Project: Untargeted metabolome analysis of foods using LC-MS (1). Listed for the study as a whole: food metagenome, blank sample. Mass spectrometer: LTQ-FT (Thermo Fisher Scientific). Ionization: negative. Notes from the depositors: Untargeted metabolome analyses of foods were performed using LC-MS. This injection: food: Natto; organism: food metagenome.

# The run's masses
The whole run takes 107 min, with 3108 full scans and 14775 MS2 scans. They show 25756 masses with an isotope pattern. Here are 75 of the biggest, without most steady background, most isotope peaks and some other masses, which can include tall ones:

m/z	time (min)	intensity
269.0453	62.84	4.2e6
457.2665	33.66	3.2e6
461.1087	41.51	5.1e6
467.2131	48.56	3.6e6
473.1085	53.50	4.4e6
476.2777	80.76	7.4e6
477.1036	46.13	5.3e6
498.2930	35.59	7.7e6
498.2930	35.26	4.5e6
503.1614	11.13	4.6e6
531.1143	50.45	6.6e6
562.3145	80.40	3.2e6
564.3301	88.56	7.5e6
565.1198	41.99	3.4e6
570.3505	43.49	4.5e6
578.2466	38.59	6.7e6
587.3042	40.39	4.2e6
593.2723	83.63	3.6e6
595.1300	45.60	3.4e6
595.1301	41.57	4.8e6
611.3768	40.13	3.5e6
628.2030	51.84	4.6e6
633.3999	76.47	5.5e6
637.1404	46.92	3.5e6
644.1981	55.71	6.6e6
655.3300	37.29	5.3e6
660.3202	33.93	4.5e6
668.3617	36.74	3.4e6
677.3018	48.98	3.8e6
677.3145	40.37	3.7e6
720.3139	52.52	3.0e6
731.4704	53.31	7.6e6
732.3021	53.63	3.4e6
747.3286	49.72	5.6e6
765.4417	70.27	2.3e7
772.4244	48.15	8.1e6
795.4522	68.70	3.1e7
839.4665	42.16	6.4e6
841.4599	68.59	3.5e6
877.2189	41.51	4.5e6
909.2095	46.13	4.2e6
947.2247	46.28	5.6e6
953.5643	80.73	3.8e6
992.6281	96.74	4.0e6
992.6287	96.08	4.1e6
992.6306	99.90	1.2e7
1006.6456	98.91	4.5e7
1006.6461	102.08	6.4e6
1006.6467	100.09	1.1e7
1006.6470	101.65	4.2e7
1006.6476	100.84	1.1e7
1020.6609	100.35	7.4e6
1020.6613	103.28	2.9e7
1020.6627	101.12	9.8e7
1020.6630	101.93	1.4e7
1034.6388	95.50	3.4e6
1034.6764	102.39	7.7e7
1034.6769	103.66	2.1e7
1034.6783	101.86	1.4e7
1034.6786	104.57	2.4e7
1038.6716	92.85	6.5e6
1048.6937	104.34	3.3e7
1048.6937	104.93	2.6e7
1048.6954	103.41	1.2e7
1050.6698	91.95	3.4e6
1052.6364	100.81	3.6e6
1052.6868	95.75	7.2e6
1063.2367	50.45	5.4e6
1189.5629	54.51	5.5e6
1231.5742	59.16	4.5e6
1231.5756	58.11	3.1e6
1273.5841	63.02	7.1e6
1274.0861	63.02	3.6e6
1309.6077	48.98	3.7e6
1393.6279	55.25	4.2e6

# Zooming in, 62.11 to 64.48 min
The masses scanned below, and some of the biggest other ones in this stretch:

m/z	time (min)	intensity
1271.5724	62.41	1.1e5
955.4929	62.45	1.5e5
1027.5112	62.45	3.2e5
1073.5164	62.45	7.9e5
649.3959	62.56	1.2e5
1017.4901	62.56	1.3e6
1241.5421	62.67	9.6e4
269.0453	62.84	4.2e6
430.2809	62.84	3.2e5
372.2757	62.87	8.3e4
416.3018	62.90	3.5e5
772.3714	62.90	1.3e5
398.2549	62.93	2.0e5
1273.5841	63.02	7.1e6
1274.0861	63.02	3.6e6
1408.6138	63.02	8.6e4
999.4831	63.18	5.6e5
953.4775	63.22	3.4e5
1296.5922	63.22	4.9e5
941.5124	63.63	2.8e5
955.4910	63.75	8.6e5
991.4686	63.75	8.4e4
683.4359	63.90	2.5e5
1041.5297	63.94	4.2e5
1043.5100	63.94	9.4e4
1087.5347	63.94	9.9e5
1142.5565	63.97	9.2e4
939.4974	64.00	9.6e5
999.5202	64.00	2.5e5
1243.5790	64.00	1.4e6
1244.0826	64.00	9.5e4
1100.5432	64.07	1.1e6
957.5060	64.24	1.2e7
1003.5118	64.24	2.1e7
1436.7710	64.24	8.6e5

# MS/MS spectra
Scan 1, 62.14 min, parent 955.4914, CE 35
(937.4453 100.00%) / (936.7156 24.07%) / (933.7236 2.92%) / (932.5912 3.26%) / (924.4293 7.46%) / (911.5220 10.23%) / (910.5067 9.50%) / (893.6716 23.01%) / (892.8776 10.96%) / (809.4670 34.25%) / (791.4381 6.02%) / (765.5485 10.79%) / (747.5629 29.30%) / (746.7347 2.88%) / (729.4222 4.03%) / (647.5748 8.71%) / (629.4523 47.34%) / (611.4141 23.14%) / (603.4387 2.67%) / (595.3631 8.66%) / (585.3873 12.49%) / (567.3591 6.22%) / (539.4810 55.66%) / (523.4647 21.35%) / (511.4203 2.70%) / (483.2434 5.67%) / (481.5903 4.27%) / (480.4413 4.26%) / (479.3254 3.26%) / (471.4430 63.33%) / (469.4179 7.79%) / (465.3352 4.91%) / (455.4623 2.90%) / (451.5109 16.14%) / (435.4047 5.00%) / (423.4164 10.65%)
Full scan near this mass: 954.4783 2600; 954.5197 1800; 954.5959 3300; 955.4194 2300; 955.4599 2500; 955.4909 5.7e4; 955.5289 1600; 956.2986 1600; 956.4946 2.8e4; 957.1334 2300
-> Tentative composition C48H75O19-. Some main peaks are unassigned, so the spectrum may be mixed.

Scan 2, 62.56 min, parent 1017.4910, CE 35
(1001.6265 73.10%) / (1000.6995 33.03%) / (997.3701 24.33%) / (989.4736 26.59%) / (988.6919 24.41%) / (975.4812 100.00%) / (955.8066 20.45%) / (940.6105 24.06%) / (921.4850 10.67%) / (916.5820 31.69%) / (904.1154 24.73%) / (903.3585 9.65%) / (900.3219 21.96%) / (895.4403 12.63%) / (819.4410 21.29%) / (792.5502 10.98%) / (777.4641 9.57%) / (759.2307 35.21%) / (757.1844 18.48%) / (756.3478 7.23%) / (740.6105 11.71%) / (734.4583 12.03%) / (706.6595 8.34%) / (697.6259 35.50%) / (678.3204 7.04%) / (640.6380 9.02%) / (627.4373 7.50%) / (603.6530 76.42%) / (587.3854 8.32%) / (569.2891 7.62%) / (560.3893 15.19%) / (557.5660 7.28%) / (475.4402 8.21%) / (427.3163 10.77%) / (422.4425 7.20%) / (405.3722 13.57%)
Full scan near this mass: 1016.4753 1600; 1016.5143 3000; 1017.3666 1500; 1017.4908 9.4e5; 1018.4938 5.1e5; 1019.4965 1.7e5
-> Tentative composition C49H77O22-. Some main peaks are unassigned, so the spectrum may be mixed.

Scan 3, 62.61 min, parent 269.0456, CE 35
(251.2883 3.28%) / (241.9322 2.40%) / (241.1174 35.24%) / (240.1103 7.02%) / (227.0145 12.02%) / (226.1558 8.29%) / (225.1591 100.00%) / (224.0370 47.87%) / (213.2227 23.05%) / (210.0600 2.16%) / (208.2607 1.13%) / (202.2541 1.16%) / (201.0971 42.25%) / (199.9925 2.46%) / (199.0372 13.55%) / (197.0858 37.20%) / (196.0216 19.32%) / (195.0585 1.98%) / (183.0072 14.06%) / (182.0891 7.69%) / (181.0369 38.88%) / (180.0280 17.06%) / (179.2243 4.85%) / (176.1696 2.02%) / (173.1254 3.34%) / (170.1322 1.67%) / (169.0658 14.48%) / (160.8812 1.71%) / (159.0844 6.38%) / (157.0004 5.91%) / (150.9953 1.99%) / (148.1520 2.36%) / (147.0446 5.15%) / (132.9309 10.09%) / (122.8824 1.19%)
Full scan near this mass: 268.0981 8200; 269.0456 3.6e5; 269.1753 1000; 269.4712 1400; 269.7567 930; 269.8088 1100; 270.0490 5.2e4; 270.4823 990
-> Tentative composition C15H9O5-. This scan alone may not settle the call. Some main peaks are unassigned, so the spectrum may be mixed.

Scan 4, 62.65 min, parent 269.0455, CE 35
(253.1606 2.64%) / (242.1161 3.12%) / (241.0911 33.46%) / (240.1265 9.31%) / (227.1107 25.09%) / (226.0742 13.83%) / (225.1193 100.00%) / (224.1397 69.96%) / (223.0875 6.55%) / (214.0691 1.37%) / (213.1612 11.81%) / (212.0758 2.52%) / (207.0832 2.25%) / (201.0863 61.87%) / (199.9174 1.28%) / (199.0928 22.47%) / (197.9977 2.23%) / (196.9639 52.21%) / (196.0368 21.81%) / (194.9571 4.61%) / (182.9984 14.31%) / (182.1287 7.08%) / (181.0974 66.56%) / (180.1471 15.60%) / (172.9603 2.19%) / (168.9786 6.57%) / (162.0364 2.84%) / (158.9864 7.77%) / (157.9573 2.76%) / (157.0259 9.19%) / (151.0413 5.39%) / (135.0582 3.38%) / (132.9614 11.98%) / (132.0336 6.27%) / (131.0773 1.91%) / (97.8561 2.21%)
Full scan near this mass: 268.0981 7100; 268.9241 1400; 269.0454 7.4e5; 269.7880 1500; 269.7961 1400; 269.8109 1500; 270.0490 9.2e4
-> Tentative composition C15H9O5-. This scan alone may not settle the call. Some main peaks are unassigned, so the spectrum may be mixed.

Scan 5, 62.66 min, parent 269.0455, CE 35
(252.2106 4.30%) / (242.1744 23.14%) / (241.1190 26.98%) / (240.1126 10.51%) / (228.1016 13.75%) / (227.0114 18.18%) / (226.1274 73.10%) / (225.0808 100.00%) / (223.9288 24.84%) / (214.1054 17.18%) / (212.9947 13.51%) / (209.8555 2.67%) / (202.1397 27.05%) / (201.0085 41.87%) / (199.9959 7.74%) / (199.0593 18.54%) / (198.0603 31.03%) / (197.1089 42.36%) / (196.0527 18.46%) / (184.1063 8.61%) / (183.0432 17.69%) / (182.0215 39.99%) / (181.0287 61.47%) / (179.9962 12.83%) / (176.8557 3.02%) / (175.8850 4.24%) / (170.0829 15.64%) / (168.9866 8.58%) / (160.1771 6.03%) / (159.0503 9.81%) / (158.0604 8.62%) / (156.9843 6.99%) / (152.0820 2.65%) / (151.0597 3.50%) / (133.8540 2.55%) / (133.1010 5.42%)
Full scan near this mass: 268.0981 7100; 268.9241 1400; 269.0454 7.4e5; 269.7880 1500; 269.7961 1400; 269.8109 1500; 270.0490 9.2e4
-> Tentative composition C15H9O5-. This scan alone may not settle the call. Some main peaks are unassigned, so the spectrum may be mixed.

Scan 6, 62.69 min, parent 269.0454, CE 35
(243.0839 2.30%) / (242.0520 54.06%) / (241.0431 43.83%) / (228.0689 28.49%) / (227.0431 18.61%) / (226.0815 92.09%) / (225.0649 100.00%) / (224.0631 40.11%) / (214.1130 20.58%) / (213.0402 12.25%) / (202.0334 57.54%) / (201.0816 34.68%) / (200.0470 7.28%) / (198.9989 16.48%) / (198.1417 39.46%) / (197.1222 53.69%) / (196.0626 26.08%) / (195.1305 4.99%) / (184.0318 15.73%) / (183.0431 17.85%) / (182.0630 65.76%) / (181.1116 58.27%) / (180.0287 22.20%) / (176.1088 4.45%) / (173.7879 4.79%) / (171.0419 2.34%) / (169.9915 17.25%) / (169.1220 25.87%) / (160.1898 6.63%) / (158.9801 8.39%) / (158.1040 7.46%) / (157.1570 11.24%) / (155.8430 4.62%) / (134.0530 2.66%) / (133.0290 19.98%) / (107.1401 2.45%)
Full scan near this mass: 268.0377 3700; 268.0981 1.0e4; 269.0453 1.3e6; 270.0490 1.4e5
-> Tentative composition C15H9O5-. This scan alone may not settle the call. Some main peaks are unassigned, so the spectrum may be mixed.

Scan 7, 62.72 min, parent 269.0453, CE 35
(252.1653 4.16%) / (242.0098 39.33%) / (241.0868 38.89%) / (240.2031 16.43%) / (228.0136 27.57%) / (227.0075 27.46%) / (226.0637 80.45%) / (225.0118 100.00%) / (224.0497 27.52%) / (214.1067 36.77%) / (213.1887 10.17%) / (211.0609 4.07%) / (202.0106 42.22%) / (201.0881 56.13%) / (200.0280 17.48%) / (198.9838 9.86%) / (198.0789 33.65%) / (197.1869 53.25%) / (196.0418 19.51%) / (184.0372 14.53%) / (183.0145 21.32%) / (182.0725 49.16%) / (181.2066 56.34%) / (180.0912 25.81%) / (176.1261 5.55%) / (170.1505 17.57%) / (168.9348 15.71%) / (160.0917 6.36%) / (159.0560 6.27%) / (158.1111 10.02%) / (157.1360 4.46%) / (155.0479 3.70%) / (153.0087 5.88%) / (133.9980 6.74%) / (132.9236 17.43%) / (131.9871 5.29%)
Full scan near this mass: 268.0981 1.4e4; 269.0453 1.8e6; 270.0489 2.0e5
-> Tentative composition C15H9O5-. This scan alone may not settle the call. Some main peaks are unassigned, so the spectrum may be mixed.

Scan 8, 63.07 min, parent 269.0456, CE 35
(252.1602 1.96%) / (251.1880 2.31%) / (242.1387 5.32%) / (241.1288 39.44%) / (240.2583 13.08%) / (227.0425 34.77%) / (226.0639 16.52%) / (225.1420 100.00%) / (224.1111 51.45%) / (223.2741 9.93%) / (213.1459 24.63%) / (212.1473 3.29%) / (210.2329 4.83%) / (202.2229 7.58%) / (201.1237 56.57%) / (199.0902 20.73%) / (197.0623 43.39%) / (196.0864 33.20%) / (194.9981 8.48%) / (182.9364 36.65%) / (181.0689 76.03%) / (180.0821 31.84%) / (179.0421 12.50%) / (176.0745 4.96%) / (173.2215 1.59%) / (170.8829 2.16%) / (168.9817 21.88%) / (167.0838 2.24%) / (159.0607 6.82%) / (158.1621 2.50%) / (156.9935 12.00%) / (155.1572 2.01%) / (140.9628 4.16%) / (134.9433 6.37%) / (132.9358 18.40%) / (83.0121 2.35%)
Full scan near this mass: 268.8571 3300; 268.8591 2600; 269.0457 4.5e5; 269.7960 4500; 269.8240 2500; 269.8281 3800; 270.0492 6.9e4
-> Tentative composition C15H9O5-. Some main peaks are unassigned, so the spectrum may be mixed.

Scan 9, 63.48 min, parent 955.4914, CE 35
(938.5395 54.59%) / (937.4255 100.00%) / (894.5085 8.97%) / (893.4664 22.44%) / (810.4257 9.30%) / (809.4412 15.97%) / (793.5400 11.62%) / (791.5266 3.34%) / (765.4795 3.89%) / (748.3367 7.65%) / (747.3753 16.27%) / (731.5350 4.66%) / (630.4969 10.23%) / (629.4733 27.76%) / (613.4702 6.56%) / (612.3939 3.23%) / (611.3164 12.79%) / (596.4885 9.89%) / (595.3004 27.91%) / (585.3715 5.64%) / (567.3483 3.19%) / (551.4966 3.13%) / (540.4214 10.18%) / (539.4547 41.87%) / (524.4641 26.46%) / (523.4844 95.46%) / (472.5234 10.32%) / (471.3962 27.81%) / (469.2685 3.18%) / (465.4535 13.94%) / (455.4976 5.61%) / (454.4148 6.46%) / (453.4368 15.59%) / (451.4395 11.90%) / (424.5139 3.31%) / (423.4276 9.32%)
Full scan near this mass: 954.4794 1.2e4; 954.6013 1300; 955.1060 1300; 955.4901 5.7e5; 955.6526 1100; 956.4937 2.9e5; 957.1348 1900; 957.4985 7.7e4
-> Tentative composition C48H75O19-. Some main peaks are unassigned, so the spectrum may be mixed.

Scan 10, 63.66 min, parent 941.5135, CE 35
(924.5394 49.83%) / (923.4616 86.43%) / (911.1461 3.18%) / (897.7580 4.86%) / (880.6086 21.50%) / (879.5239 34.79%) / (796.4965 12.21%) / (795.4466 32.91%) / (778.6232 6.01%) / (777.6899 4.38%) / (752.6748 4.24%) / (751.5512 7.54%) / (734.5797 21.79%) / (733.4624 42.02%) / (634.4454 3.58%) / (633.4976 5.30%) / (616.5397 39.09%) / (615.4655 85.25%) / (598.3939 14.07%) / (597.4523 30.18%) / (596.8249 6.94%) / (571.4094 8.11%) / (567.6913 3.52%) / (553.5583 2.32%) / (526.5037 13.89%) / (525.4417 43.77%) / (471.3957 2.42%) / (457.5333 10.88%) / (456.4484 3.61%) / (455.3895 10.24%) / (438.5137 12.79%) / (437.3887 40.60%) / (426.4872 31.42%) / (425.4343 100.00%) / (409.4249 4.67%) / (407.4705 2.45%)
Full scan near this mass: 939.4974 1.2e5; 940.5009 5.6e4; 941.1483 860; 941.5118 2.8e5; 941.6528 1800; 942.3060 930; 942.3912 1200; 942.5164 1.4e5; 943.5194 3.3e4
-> Tentative composition C48H77O18-.
Peak formulas, by exact mass: 425.4343 C28H57O2- | 455.3895 C31H51O2- | 525.4417 C39H57- | 571.4094 C28H59O11- | 597.4523 C38H61O5- | 615.4655 C38H63O6- | 633.4976 C35H69O9- | 795.4466 C42H67O14- (loss of C6H10O4)

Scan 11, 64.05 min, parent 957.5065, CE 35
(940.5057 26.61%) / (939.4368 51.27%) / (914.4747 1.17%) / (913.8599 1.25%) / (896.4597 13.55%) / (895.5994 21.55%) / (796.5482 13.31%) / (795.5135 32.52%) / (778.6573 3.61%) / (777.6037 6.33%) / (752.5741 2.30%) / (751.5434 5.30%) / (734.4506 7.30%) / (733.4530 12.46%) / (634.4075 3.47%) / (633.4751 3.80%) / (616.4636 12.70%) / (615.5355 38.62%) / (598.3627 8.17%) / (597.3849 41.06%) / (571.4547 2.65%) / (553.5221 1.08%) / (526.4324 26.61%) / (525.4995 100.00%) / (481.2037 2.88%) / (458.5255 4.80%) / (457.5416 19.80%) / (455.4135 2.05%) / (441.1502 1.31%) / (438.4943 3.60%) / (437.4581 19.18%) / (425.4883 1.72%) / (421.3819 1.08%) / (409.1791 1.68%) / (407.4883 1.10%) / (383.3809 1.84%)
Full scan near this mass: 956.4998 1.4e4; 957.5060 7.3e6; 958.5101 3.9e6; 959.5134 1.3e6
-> Tentative composition C48H77O19-. Some main peaks are unassigned, so the spectrum may be mixed.

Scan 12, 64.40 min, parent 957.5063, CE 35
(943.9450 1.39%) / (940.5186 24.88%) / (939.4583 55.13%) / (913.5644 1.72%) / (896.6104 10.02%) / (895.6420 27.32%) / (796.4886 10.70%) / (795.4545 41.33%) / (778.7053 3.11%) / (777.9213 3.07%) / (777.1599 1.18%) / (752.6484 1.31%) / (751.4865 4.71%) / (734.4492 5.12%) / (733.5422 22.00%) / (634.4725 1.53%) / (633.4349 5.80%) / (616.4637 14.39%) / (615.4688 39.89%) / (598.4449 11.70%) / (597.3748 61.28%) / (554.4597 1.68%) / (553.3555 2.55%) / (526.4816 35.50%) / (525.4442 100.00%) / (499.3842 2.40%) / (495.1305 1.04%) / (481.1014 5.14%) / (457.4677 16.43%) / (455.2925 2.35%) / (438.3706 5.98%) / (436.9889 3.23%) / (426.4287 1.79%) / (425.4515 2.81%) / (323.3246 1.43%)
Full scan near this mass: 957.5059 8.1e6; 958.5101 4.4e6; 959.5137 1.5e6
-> Tentative composition C48H77O19-. Some main peaks are unassigned, so the spectrum may be mixed.

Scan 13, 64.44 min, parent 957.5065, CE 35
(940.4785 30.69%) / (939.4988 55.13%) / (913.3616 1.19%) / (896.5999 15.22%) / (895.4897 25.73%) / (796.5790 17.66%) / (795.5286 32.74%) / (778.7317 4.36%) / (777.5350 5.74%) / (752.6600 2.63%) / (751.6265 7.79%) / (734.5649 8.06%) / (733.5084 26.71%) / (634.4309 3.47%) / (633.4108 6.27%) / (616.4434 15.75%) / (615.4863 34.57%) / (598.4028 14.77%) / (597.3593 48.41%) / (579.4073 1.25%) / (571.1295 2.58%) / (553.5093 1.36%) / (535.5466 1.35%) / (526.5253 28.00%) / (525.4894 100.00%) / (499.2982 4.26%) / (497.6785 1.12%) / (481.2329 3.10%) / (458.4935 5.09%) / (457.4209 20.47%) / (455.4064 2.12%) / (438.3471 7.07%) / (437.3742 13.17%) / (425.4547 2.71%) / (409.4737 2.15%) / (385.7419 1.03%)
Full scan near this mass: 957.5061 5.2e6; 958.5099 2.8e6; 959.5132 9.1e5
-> Tentative composition C48H77O19-. Another ion of the same compound would help confirm this.

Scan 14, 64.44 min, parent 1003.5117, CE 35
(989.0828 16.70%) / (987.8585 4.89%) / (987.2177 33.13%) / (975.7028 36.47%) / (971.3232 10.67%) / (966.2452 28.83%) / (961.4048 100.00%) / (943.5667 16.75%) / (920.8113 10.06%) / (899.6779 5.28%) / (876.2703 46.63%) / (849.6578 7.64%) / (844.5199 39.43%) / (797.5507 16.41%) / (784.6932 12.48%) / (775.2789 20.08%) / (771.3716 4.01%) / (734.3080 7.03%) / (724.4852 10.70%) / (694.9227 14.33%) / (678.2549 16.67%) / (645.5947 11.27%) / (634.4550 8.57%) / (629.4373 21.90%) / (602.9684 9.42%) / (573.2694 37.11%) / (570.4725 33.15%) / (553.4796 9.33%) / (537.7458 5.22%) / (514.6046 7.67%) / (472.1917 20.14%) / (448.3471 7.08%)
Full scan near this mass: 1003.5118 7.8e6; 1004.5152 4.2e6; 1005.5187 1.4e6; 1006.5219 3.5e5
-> Tentative composition C49H79O21-. This scan alone may not settle the call. Some main peaks are unassigned, so the spectrum may be mixed.

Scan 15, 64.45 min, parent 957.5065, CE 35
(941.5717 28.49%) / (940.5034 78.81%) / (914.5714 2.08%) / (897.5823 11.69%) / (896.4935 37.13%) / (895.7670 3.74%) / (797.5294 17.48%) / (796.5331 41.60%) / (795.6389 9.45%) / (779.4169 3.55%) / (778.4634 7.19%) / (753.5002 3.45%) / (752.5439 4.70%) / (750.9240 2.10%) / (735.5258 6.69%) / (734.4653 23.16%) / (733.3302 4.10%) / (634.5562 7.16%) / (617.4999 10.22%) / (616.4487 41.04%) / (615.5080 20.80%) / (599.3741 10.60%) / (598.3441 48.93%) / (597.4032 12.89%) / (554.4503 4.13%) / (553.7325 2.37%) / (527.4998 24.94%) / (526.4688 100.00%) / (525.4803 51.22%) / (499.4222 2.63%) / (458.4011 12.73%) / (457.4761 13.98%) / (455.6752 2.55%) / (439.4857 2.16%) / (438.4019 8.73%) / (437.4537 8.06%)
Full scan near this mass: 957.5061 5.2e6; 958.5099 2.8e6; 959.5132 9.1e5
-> Tentative composition C48H77O19-. Another ion of the same compound would help confirm this.

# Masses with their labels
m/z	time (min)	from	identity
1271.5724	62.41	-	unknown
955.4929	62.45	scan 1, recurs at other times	tentatively C48H75O19- (the spectrum may be mixed) (perhaps background, or a peak's tail)
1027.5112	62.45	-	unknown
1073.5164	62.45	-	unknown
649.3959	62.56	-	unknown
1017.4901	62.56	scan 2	tentatively C49H77O22- (the spectrum may be mixed)
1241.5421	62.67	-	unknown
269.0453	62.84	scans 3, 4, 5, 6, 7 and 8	tentatively C15H9O5- (the spectrum may be mixed)
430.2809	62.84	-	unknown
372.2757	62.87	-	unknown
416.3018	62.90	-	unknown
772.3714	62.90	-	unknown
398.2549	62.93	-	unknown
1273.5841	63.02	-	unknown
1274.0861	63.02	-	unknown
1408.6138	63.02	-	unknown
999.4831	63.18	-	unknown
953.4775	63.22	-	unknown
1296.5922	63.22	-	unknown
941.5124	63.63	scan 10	tentatively C48H77O18-
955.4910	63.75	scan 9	tentatively C48H75O19- (the spectrum may be mixed)
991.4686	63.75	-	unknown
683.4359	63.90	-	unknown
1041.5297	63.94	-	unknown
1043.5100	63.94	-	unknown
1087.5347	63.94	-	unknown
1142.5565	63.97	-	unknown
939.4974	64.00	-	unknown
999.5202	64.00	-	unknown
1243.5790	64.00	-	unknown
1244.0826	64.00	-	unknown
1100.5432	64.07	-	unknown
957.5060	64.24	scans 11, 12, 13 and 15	tentatively C48H77O19- (the spectrum may be mixed)
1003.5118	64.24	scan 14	tentatively C49H79O21- (the spectrum may be mixed)
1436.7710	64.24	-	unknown